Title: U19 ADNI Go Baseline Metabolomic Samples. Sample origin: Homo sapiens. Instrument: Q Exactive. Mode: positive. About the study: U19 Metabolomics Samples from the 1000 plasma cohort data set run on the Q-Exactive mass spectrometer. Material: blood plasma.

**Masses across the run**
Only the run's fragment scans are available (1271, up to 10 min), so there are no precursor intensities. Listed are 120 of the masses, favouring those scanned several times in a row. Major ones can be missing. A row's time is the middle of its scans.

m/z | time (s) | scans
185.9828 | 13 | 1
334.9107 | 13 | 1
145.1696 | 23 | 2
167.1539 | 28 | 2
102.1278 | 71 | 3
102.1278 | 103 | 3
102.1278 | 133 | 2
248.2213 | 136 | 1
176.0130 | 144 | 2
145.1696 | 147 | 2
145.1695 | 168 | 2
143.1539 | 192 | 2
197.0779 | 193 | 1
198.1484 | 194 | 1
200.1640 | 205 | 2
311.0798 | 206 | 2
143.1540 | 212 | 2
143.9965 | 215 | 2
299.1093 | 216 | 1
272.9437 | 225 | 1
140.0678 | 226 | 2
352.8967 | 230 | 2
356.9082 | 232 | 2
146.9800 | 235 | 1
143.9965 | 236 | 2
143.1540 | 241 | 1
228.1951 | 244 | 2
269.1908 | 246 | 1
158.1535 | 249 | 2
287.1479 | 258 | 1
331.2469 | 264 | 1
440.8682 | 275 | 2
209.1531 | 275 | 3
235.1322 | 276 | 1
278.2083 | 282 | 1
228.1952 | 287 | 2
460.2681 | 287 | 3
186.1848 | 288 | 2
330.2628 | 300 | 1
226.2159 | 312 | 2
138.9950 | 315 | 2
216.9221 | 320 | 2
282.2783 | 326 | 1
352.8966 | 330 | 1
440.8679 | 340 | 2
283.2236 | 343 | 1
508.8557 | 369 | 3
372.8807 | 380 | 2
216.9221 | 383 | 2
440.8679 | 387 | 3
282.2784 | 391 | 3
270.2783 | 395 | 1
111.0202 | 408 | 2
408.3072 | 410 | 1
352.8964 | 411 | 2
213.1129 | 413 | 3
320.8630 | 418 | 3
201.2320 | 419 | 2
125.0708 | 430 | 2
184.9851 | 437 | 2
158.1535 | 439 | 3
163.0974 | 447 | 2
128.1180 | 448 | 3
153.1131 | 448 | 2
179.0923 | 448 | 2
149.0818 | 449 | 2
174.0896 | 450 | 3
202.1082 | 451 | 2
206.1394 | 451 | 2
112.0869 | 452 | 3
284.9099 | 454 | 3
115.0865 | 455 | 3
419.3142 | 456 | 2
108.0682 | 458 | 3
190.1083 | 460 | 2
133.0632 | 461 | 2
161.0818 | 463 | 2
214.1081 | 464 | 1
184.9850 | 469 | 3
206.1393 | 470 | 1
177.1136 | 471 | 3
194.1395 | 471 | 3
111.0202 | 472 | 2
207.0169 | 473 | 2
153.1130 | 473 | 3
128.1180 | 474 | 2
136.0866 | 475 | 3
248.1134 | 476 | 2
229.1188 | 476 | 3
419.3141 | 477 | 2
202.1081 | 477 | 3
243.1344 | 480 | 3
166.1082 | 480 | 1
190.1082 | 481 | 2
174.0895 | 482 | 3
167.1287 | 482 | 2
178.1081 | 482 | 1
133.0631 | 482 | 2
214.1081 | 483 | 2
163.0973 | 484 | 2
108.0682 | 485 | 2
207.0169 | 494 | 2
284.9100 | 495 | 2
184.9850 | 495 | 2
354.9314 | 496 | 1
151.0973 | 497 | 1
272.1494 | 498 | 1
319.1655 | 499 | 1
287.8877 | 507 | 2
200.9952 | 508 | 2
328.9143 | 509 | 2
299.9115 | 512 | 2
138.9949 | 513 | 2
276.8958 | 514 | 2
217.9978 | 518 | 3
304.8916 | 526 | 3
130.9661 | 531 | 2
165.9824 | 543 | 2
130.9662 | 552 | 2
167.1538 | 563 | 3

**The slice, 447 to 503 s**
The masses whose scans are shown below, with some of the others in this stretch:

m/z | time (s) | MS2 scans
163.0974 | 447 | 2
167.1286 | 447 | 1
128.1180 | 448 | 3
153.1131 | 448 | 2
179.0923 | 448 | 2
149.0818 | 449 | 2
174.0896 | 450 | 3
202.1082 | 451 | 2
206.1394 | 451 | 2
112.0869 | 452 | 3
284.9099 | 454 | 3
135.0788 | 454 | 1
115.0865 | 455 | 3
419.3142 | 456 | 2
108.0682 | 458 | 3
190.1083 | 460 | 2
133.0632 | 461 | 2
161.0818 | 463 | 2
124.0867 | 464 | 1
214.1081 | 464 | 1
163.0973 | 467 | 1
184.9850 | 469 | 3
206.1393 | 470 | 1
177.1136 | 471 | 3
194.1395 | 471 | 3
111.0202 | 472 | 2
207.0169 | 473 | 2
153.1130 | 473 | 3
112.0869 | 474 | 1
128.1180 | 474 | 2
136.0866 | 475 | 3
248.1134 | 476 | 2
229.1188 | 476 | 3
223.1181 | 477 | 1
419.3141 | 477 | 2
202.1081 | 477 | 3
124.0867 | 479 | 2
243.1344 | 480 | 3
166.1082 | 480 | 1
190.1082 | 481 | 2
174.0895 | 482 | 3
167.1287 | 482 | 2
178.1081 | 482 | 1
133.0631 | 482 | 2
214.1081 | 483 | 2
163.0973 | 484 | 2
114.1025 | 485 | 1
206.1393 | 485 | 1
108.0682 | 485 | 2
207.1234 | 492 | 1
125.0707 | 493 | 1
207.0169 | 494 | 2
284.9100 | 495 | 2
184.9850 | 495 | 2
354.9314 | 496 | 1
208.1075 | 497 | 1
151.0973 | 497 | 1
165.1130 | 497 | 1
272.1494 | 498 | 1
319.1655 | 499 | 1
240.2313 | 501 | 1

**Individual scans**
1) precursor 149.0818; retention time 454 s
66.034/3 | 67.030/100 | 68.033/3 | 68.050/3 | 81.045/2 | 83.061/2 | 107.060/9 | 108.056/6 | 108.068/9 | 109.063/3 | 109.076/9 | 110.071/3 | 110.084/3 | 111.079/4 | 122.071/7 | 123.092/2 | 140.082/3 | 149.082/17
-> The ion is C7H9N4+.
Annotated peaks:
  149.082 C7H9N4+ (precursor)
  122.071 C6H8N3+ (HCN lost)
  109.076 C6H9N2+ (CN2 lost)
  108.056 C5H6N3+ (C2H3N lost)
  107.060 C6H7N2+ (CH2N2 lost)
  67.030 C3H3N2+ (C4H6N2 lost)

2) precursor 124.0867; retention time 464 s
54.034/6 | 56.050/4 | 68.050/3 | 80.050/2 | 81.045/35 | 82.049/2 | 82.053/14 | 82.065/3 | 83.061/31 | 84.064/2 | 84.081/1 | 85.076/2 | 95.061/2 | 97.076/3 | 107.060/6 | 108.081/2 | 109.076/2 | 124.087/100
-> The ion is C6H10N3+.
Annotated peaks:
  124.087 C6H10N3+ (precursor)
  107.060 C6H7N2+ (NH3 lost)
  97.076 C5H9N2+ (HCN lost)
  95.061 C5H7N2+ (CH3N lost)
  85.076 C4H9N2+ (C2HN lost)
  83.061 C4H7N2+ (C2H3N lost)
  82.065 C5H8N+ (CH2N2 lost)
  81.045 C4H5N2+ (C2H5N lost)
  80.050 C5H6N+ (CH4N2 lost)
  68.050 C4H6N+ (C2H4N2 lost)
  56.050 C3H6N+ (C3H4N2 lost)
  54.034 C3H4N+ (C3H6N2 lost)

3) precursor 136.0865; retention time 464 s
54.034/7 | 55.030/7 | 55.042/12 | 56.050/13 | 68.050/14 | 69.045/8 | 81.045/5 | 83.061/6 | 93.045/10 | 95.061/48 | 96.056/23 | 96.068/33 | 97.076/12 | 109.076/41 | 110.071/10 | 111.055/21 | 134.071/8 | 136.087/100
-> The ion is C7H10N3+.
Annotated peaks:
  136.087 C7H10N3+ (precursor)
  110.071 C5H8N3+ (C2H2 lost)
  109.076 C6H9N2+ (HCN lost)
  97.076 C5H9N2+ (C2HN lost)
  96.056 C4H6N3+ (C3H4 lost)
  95.061 C5H7N2+ (C2H3N lost)
  93.045 C5H5N2+ (C2H5N lost)
  83.061 C4H7N2+ (C3H3N lost)
  81.045 C4H5N2+ (C3H5N lost)
  69.045 C3H5N2+ (C4H5N lost)
  68.050 C4H6N+ (C3H4N2 lost)
  56.050 C3H6N+ (C4H4N2 lost)
  55.030 C2H3N2+ (C5H7N lost)
  54.034 C3H4N+ (C4H6N2 lost)

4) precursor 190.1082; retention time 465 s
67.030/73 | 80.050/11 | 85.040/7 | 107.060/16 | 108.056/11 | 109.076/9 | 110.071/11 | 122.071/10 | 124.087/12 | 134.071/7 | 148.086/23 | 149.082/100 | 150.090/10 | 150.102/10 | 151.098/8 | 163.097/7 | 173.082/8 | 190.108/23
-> The ion is C9H12N5+.
Annotated peaks:
  190.108 C9H12N5+ (precursor)
  173.082 C9H9N4+ (NH3 lost)
  163.097 C8H11N4+ (HCN lost)
  151.098 C7H11N4+ (C2HN lost)
  150.102 C8H12N3+ (CN2 lost)
  149.082 C7H9N4+ (C2H3N lost)
  148.086 C8H10N3+ (CH2N2 lost)
  134.071 C7H8N3+ (C2H4N2 lost)
  124.087 C6H10N3+ (C3H2N2 lost)
  122.071 C6H8N3+ (C3H4N2 lost)
  110.071 C5H8N3+ (C4H4N2 lost)
  109.076 C6H9N2+ (C3H3N3 lost)
  108.056 C5H6N3+ (C4H6N2 lost)
  107.060 C6H7N2+ (C3H5N3 lost)
  80.050 C5H6N+
  67.030 C3H3N2+

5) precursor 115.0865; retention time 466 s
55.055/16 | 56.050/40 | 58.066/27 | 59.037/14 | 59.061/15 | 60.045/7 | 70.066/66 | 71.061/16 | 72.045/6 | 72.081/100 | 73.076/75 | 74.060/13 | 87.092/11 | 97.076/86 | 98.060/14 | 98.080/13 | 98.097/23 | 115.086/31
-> Ion C5H11N2O+, likely [M+H]+ of C5H10N2O; structure open.
Annotated peaks:
  115.086 C5H11N2O+ (precursor)
  98.060 C5H8NO+ (NH3 lost)
  97.076 C5H9N2+ (H2O lost)
  87.092 C4H11N2+ (CO lost)
  74.060 C3H8NO+ (C2H3N lost)
  73.076 C3H9N2+ (C2H2O lost)
  72.081 C4H10N+ (HNCO lost)
  72.045 C3H6NO+ (C2H5N lost)
  71.061 C3H7N2+ (C2H4O lost)
  70.066 C4H8N+ (CH3NO lost)
  60.045 C2H6NO+ (C3H5N lost)
  59.061 C2H7N2+ (C3H4O lost)
  58.066 C3H8N+ (C2H3NO lost)
  56.050 C3H6N+ (C2H5NO lost)
  55.055 C4H7+ (CH4N2O lost)

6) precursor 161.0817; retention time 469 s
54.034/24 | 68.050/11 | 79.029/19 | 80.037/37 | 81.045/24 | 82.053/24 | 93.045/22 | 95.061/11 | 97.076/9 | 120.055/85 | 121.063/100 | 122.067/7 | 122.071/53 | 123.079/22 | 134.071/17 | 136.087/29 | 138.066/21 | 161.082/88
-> The ion is C8H9N4+.
Annotated peaks:
  161.082 C8H9N4+ (precursor)
  134.071 C7H8N3+ (HCN lost)
  122.071 C6H8N3+ (C2HN lost)
  121.063 C6H7N3+•
  120.055 C6H6N3+ (C2H3N lost)
  95.061 C5H7N2+ (C3H2N2 lost)
  93.045 C5H5N2+ (C3H4N2 lost)
  81.045 C4H5N2+ (C4H4N2 lost)
  80.037 C4H4N2+•
  79.029 C4H3N2+ (C4H6N2 lost)
  68.050 C4H6N+ (C4H3N3 lost)
  54.034 C3H4N+

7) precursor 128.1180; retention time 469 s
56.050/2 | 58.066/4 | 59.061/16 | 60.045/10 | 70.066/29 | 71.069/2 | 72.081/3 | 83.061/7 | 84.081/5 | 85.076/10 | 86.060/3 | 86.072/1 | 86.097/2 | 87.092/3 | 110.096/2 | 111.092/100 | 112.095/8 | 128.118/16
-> The ion is C6H14N3+.
Ranked candidates for C6H13N3 [M+H]+:
  2-(2-methyl-4,5-dihydroimidazol-1-yl)ethanamine, CC1=NCCN1CCN (0.10)
  something else (0.90)
Annotated peaks:
  128.118 C6H14N3+ (precursor)
  111.092 C6H11N2+ (NH3 lost)
  85.076 C4H9N2+ (C2H5N lost)
  84.081 C5H10N+ (CH4N2 lost)
  83.061 C4H7N2+ (C2H7N lost)
  70.066 C4H8N+ (C2H6N2 lost)
  59.061 C2H7N2+ (C4H7N lost)

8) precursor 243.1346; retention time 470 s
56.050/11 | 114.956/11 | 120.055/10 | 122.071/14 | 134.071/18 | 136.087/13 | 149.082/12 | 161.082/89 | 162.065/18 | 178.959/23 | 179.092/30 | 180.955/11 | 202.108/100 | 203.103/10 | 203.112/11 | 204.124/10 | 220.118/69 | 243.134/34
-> The ion is C12H15N6+. Another ion of the same compound would help confirm this.
Annotated peaks:
  243.134 C12H15N6+ (precursor)
  204.124 C10H14N5+ (C2HN lost)
  203.103 C9H11N6+ (C3H4 lost)
  202.108 C10H12N5+ (C2H3N lost)
  162.065 C6H6N6+•
  161.082 C8H9N4+ (C4H6N2 lost)
  149.082 C7H9N4+ (C5H6N2 lost)
  136.087 C7H10N3+
  134.071 C7H8N3+
  122.071 C6H8N3+
  120.055 C6H6N3+
  56.050 C3H6N+

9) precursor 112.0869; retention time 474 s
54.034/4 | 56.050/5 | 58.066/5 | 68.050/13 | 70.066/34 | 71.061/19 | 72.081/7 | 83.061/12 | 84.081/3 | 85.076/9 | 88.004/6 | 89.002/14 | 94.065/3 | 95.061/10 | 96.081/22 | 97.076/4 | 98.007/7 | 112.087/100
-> The ion is C5H10N3+.
Annotated peaks:
  112.087 C5H10N3+ (precursor)
  95.061 C5H7N2+ (NH3 lost)
  85.076 C4H9N2+ (HCN lost)
  83.061 C4H7N2+ (CH3N lost)
  72.081 C4H10N+ (CN2 lost)
  71.061 C3H7N2+ (C2H3N lost)
  70.066 C4H8N+ (CH2N2 lost)
  68.050 C4H6N+ (CH4N2 lost)
  58.066 C3H8N+ (C2H2N2 lost)
  56.050 C3H6N+ (C2H4N2 lost)
  54.034 C3H4N+ (C2H6N2 lost)

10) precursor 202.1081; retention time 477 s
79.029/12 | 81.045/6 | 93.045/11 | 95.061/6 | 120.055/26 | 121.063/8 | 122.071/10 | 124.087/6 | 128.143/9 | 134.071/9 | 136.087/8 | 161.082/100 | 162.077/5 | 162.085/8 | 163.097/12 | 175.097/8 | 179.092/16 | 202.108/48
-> The ion is C10H12N5+.
Annotated peaks:
  202.108 C10H12N5+ (precursor)
  175.097 C9H11N4+ (HCN lost)
  163.097 C8H11N4+ (C2HN lost)
  162.077 C7H8N5+ (C3H4 lost)
  161.082 C8H9N4+ (C2H3N lost)
  136.087 C7H10N3+ (C3H2N2 lost)
  134.071 C7H8N3+ (C3H4N2 lost)
  124.087 C6H10N3+ (C4H2N2 lost)
  122.071 C6H8N3+ (C4H4N2 lost)
  120.055 C6H6N3+ (C4H6N2 lost)
  95.061 C5H7N2+
  93.045 C5H5N2+
  81.045 C4H5N2+
  79.029 C4H3N2+

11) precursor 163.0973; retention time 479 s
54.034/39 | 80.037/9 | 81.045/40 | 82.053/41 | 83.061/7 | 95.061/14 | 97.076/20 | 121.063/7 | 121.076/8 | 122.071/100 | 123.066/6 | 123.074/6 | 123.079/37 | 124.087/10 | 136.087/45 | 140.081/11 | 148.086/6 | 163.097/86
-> The ion is C8H11N4+.
Annotated peaks:
  163.097 C8H11N4+ (precursor)
  136.087 C7H10N3+ (HCN lost)
  124.087 C6H10N3+ (C2HN lost)
  123.079 C6H9N3+•
  123.066 C5H7N4+ (C3H4 lost)
  122.071 C6H8N3+ (C2H3N lost)
  121.076 C7H9N2+ (CH2N2 lost)
  97.076 C5H9N2+ (C3H2N2 lost)
  95.061 C5H7N2+ (C3H4N2 lost)
  83.061 C4H7N2+ (C4H4N2 lost)
  81.045 C4H5N2+ (C4H6N2 lost)
  54.034 C3H4N+

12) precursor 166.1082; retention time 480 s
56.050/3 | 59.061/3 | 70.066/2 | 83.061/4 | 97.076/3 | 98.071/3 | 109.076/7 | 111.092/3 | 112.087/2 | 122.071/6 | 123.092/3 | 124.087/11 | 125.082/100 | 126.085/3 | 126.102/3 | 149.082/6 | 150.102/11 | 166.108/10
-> The ion is C7H12N5+.
Annotated peaks:
  166.108 C7H12N5+ (precursor)
  149.082 C7H9N4+ (NH3 lost)
  125.082 C5H9N4+ (C2H3N lost)
  124.087 C6H10N3+ (CH2N2 lost)
  122.071 C6H8N3+ (CH4N2 lost)
  109.076 C6H9N2+ (CH3N3 lost)
  83.061 C4H7N2+ (C3H5N3 lost)

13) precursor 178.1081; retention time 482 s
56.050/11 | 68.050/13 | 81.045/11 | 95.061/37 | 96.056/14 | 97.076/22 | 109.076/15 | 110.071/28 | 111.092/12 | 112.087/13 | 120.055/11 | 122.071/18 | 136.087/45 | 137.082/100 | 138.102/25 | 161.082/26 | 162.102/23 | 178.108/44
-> The ion is C8H12N5+.
Annotated peaks:
  178.108 C8H12N5+ (precursor)
  161.082 C8H9N4+ (NH3 lost)
  138.102 C7H12N3+ (CN2 lost)
  137.082 C6H9N4+ (C2H3N lost)
  136.087 C7H10N3+ (CH2N2 lost)
  122.071 C6H8N3+ (C2H4N2 lost)
  120.055 C6H6N3+ (C2H6N2 lost)
  112.087 C5H10N3+ (C3H2N2 lost)
  111.092 C6H11N2+ (C2HN3 lost)
  110.071 C5H8N3+ (C3H4N2 lost)
  109.076 C6H9N2+ (C2H3N3 lost)
  97.076 C5H9N2+ (C3H3N3 lost)
  96.056 C4H6N3+ (C4H6N2 lost)
  95.061 C5H7N2+ (C3H5N3 lost)
  81.045 C4H5N2+ (C4H7N3 lost)
  68.050 C4H6N+
  56.050 C3H6N+

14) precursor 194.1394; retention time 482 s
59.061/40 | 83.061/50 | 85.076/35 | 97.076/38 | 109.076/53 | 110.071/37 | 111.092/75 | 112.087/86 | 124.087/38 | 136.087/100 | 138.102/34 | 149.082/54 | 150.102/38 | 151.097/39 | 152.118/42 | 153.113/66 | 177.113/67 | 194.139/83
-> The ion is C9H16N5+.
Annotated peaks:
  194.139 C9H16N5+ (precursor)
  153.113 C7H13N4+ (C2H3N lost)
  152.118 C8H14N3+ (CH2N2 lost)
  151.097 C7H11N4+ (C2H5N lost)
  150.102 C8H12N3+ (CH4N2 lost)
  149.082 C7H9N4+ (C2H7N lost)
  138.102 C7H12N3+ (C2H4N2 lost)
  136.087 C7H10N3+ (C2H6N2 lost)
  124.087 C6H10N3+ (C3H6N2 lost)
  112.087 C5H10N3+ (C4H6N2 lost)
  111.092 C6H11N2+ (C3H5N3 lost)
  110.071 C5H8N3+ (C4H8N2 lost)
  109.076 C6H9N2+ (C3H7N3 lost)
  97.076 C5H9N2+ (C4H7N3 lost)
  85.076 C4H9N2+
  83.061 C4H7N2+
  59.061 C2H7N2+

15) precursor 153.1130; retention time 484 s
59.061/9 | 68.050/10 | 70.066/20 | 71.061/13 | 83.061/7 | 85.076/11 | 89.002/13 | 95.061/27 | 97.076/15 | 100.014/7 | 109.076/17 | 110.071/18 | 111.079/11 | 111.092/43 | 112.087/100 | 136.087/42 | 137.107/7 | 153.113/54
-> The ion is C7H13N4+.
Annotated peaks:
  153.113 C7H13N4+ (precursor)
  136.087 C7H10N3+ (NH3 lost)
  112.087 C5H10N3+ (C2H3N lost)
  111.092 C6H11N2+ (CH2N2 lost)
  110.071 C5H8N3+ (C2H5N lost)
  109.076 C6H9N2+ (CH4N2 lost)
  97.076 C5H9N2+ (C2H4N2 lost)
  95.061 C5H7N2+ (C2H6N2 lost)
  85.076 C4H9N2+ (C3H4N2 lost)
  83.061 C4H7N2+ (C3H6N2 lost)
  71.061 C3H7N2+ (C4H6N2 lost)
  70.066 C4H8N+ (C3H5N3 lost)
  68.050 C4H6N+ (C3H7N3 lost)
  59.061 C2H7N2+ (C5H6N2 lost)

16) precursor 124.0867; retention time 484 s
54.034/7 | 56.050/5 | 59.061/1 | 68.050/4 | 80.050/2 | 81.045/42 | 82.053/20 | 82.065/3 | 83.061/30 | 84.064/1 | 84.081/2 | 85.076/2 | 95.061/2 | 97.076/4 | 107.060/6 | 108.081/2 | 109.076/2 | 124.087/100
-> The ion is C6H10N3+.
Annotated peaks:
  124.087 C6H10N3+ (precursor)
  107.060 C6H7N2+ (NH3 lost)
  97.076 C5H9N2+ (HCN lost)
  95.061 C5H7N2+ (CH3N lost)
  85.076 C4H9N2+ (C2HN lost)
  83.061 C4H7N2+ (C2H3N lost)
  82.065 C5H8N+ (CH2N2 lost)
  81.045 C4H5N2+ (C2H5N lost)
  68.050 C4H6N+ (C2H4N2 lost)
  56.050 C3H6N+ (C3H4N2 lost)
  54.034 C3H4N+ (C3H6N2 lost)

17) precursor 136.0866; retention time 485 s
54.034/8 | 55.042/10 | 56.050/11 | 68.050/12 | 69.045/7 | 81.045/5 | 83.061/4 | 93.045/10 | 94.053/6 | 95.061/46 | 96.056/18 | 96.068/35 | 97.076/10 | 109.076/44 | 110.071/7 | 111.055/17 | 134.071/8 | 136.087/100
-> The ion is C7H10N3+.
Annotated peaks:
  136.087 C7H10N3+ (precursor)
  110.071 C5H8N3+ (C2H2 lost)
  109.076 C6H9N2+ (HCN lost)
  97.076 C5H9N2+ (C2HN lost)
  96.056 C4H6N3+ (C3H4 lost)
  95.061 C5H7N2+ (C2H3N lost)
  94.053 C5H6N2+•
  93.045 C5H5N2+ (C2H5N lost)
  83.061 C4H7N2+ (C3H3N lost)
  81.045 C4H5N2+ (C3H5N lost)
  69.045 C3H5N2+ (C4H5N lost)
  68.050 C4H6N+ (C3H4N2 lost)
  56.050 C3H6N+ (C4H4N2 lost)
  54.034 C3H4N+ (C4H6N2 lost)

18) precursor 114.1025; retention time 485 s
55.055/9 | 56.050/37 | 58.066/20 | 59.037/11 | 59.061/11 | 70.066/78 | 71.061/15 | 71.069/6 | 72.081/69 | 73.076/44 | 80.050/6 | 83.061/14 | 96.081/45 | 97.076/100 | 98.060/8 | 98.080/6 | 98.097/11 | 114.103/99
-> The ion is C5H12N3+.
Annotated peaks:
  114.103 C5H12N3+ (precursor)
  97.076 C5H9N2+ (NH3 lost)
  83.061 C4H7N2+ (CH5N lost)
  73.076 C3H9N2+ (C2H3N lost)
  72.081 C4H10N+ (CH2N2 lost)
  71.061 C3H7N2+ (C2H5N lost)
  70.066 C4H8N+ (CH4N2 lost)
  59.061 C2H7N2+ (C3H5N lost)
  58.066 C3H8N+ (C2H4N2 lost)
  56.050 C3H6N+ (C2H6N2 lost)
  55.055 C4H7+ (CH5N3 lost)

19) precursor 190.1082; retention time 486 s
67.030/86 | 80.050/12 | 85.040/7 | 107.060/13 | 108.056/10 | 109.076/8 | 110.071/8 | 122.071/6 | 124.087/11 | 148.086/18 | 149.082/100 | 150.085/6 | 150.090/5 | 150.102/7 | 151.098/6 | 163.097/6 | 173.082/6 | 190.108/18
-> The ion is C9H12N5+.
Annotated peaks:
  190.108 C9H12N5+ (precursor)
  173.082 C9H9N4+ (NH3 lost)
  163.097 C8H11N4+ (HCN lost)
  151.098 C7H11N4+ (C2HN lost)
  150.102 C8H12N3+ (CN2 lost)
  149.082 C7H9N4+ (C2H3N lost)
  148.086 C8H10N3+ (CH2N2 lost)
  124.087 C6H10N3+ (C3H2N2 lost)
  122.071 C6H8N3+ (C3H4N2 lost)
  110.071 C5H8N3+ (C4H4N2 lost)
  109.076 C6H9N2+ (C3H3N3 lost)
  108.056 C5H6N3+ (C4H6N2 lost)
  107.060 C6H7N2+ (C3H5N3 lost)
  80.050 C5H6N+
  67.030 C3H3N2+

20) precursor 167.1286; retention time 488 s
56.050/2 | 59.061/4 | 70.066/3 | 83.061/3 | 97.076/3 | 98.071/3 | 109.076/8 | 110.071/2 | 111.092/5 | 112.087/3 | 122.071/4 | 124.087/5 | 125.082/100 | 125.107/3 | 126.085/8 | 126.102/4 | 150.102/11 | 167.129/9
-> The ion is C8H15N4+.
Annotated peaks:
  167.129 C8H15N4+ (precursor)
  150.102 C8H12N3+ (NH3 lost)
  126.102 C6H12N3+ (C2H3N lost)
  125.082 C5H9N4+ (C3H6 lost)
  124.087 C6H10N3+ (C2H5N lost)
  122.071 C6H8N3+ (C2H7N lost)
  111.092 C6H11N2+ (C2H4N2 lost)
  109.076 C6H9N2+ (C2H6N2 lost)
  59.061 C2H7N2+

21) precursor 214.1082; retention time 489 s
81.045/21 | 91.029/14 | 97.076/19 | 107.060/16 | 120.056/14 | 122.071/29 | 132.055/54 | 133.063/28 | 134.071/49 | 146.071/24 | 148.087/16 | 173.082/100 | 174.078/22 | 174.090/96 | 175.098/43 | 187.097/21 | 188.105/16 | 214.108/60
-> The ion is C11H12N5+.
Annotated peaks:
  214.108 C11H12N5+ (precursor)
  188.105 C10H12N4+•
  187.097 C10H11N4+ (HCN lost)
  175.098 C9H11N4+ (C2HN lost)
  174.090 C9H10N4+•
  174.078 C8H8N5+ (C3H4 lost)
  173.082 C9H9N4+ (C2H3N lost)
  148.087 C8H10N3+ (C3H2N2 lost)
  146.071 C8H8N3+ (C3H4N2 lost)
  134.071 C7H8N3+ (C4H4N2 lost)
  133.063 C7H7N3+•
  132.055 C7H6N3+ (C4H6N2 lost)
  122.071 C6H8N3+ (C5H4N2 lost)
  120.056 C6H6N3+ (C5H6N2 lost)
  107.060 C6H7N2+
  97.076 C5H9N2+
  91.029 C5H3N2+
  81.045 C4H5N2+

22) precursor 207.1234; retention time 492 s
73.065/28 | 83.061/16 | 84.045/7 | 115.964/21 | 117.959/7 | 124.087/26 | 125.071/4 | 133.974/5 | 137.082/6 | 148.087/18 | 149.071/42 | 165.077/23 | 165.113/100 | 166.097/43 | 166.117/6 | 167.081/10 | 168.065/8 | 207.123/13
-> Tentative composition C10H15N4O+.
Annotated peaks:
  207.123 C10H15N4O+ (precursor)
  166.097 C8H12N3O+ (C2H3N lost)
  165.113 C8H13N4+ (C2H2O lost)
  165.077 C7H9N4O+ (C3H6 lost)
  149.071 C8H9N2O+ (C2H6N2 lost)
  148.087 C8H10N3+ (C2H5NO lost)
  137.082 C6H9N4+ (C4H6O lost)
  125.071 C6H9N2O+ (C4H6N2 lost)
  124.087 C6H10N3+ (C4H5NO lost)
  84.045 C4H6NO+
  83.061 C4H7N2+
  73.065 C4H9O+

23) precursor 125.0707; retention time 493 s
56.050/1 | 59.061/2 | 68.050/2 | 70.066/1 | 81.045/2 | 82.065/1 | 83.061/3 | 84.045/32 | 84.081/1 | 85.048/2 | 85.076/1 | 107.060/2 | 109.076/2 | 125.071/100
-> The ion is C6H9N2O+.
Annotated peaks:
  125.071 C6H9N2O+ (precursor)
  107.060 C6H7N2+ (H2O lost)
  84.045 C4H6NO+ (C2H3N lost)
  83.061 C4H7N2+ (C2H2O lost)
  81.045 C4H5N2+ (C2H4O lost)
  68.050 C4H6N+ (C2H3NO lost)
  59.061 C2H7N2+ (C4H2O lost)

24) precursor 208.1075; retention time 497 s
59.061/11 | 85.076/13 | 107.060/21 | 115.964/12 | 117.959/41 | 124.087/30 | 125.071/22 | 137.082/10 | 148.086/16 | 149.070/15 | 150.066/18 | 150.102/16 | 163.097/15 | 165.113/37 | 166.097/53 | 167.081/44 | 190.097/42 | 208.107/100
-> Tentative composition C10H14N3O2+.
Annotated peaks:
  208.107 C10H14N3O2+ (precursor)
  190.097 C10H12N3O+ (H2O lost)
  167.081 C8H11N2O2+ (C2H3N lost)
  166.097 C8H12N3O+ (C2H2O lost)
  150.102 C8H12N3+ (C2H2O2 lost)
  150.066 C7H8N3O+ (C3H6O lost)
  149.070 C8H9N2O+ (C2H5NO lost)
  148.086 C8H10N3+ (C2H4O2 lost)
  125.071 C6H9N2O+ (C4H5NO lost)
  124.087 C6H10N3+ (C4H4O2 lost)
  107.060 C6H7N2+
  85.076 C4H9N2+
  59.061 C2H7N2+

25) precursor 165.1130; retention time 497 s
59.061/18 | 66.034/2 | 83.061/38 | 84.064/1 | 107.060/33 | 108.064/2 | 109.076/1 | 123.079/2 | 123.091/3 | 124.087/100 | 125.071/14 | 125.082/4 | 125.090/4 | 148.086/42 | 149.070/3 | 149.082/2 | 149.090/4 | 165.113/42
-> The ion is C8H13N4+.
Annotated peaks:
  165.113 C8H13N4+ (precursor)
  148.086 C8H10N3+ (NH3 lost)
  125.082 C5H9N4+ (C3H4 lost)
  124.087 C6H10N3+ (C2H3N lost)
  107.060 C6H7N2+ (C2H6N2 lost)
  83.061 C4H7N2+ (C4H6N2 lost)
  59.061 C2H7N2+

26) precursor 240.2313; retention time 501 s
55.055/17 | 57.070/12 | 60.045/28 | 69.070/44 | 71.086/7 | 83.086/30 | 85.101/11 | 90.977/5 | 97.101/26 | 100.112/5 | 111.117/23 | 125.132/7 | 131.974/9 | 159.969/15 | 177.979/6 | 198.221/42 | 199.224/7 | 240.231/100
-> The ion is C15H30NO+.
Annotated peaks:
  240.231 C15H30NO+ (precursor)
  198.221 C13H28N+ (C2H2O lost)
  125.132 C9H17+
  111.117 C8H15+
  100.112 C6H14N+
  97.101 C7H13+
  85.101 C6H13+
  83.086 C6H11+
  71.086 C5H11+
  69.070 C5H9+
  60.045 C2H6NO+
  57.070 C4H9+
  55.055 C4H7+

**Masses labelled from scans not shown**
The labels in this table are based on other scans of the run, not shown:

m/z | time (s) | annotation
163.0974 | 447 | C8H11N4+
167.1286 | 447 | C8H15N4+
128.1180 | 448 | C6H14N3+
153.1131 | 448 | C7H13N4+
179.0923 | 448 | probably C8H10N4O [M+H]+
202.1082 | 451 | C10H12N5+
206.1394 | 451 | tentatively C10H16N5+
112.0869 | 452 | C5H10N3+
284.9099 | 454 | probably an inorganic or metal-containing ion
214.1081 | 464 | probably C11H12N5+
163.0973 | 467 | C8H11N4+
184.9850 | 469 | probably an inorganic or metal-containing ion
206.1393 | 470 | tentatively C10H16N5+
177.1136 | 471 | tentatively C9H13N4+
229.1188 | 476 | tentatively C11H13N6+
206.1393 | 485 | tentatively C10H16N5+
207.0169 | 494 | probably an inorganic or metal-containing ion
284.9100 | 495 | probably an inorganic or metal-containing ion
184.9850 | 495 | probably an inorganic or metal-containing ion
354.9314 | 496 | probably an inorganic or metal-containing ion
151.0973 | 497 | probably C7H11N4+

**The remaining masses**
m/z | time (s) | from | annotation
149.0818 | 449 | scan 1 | C7H9N4+
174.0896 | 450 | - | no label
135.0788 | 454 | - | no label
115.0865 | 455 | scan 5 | probably C5H10N2O [M+H]+
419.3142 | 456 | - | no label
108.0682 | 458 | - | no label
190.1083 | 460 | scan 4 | C9H12N5+
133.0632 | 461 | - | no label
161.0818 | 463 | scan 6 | C8H9N4+
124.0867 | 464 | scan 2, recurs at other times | C6H10N3+ (perhaps background, or a peak's tail)
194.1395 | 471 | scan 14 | C9H16N5+
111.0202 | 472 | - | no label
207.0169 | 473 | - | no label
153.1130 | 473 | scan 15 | C7H13N4+
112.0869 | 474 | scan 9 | C5H10N3+
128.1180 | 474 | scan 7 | C6H14N3+
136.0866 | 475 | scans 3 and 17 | C7H10N3+
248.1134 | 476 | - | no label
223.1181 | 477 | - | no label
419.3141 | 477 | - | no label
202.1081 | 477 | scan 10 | C10H12N5+
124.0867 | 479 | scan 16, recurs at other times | C6H10N3+ (perhaps background, or a peak's tail)
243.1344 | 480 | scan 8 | probably C12H15N6+
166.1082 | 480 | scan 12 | C7H12N5+
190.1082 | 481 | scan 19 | C9H12N5+
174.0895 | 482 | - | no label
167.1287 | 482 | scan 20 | C8H15N4+
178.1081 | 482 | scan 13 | C8H12N5+
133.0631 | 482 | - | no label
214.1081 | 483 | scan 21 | C11H12N5+
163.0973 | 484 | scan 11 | C8H11N4+
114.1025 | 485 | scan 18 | C5H12N3+
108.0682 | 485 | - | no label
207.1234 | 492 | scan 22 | tentatively C10H15N4O+
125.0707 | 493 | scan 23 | C6H9N2O+
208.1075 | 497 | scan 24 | tentatively C10H14N3O2+
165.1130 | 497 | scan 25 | C8H13N4+
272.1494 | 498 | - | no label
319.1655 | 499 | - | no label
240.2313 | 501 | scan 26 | C15H30NO+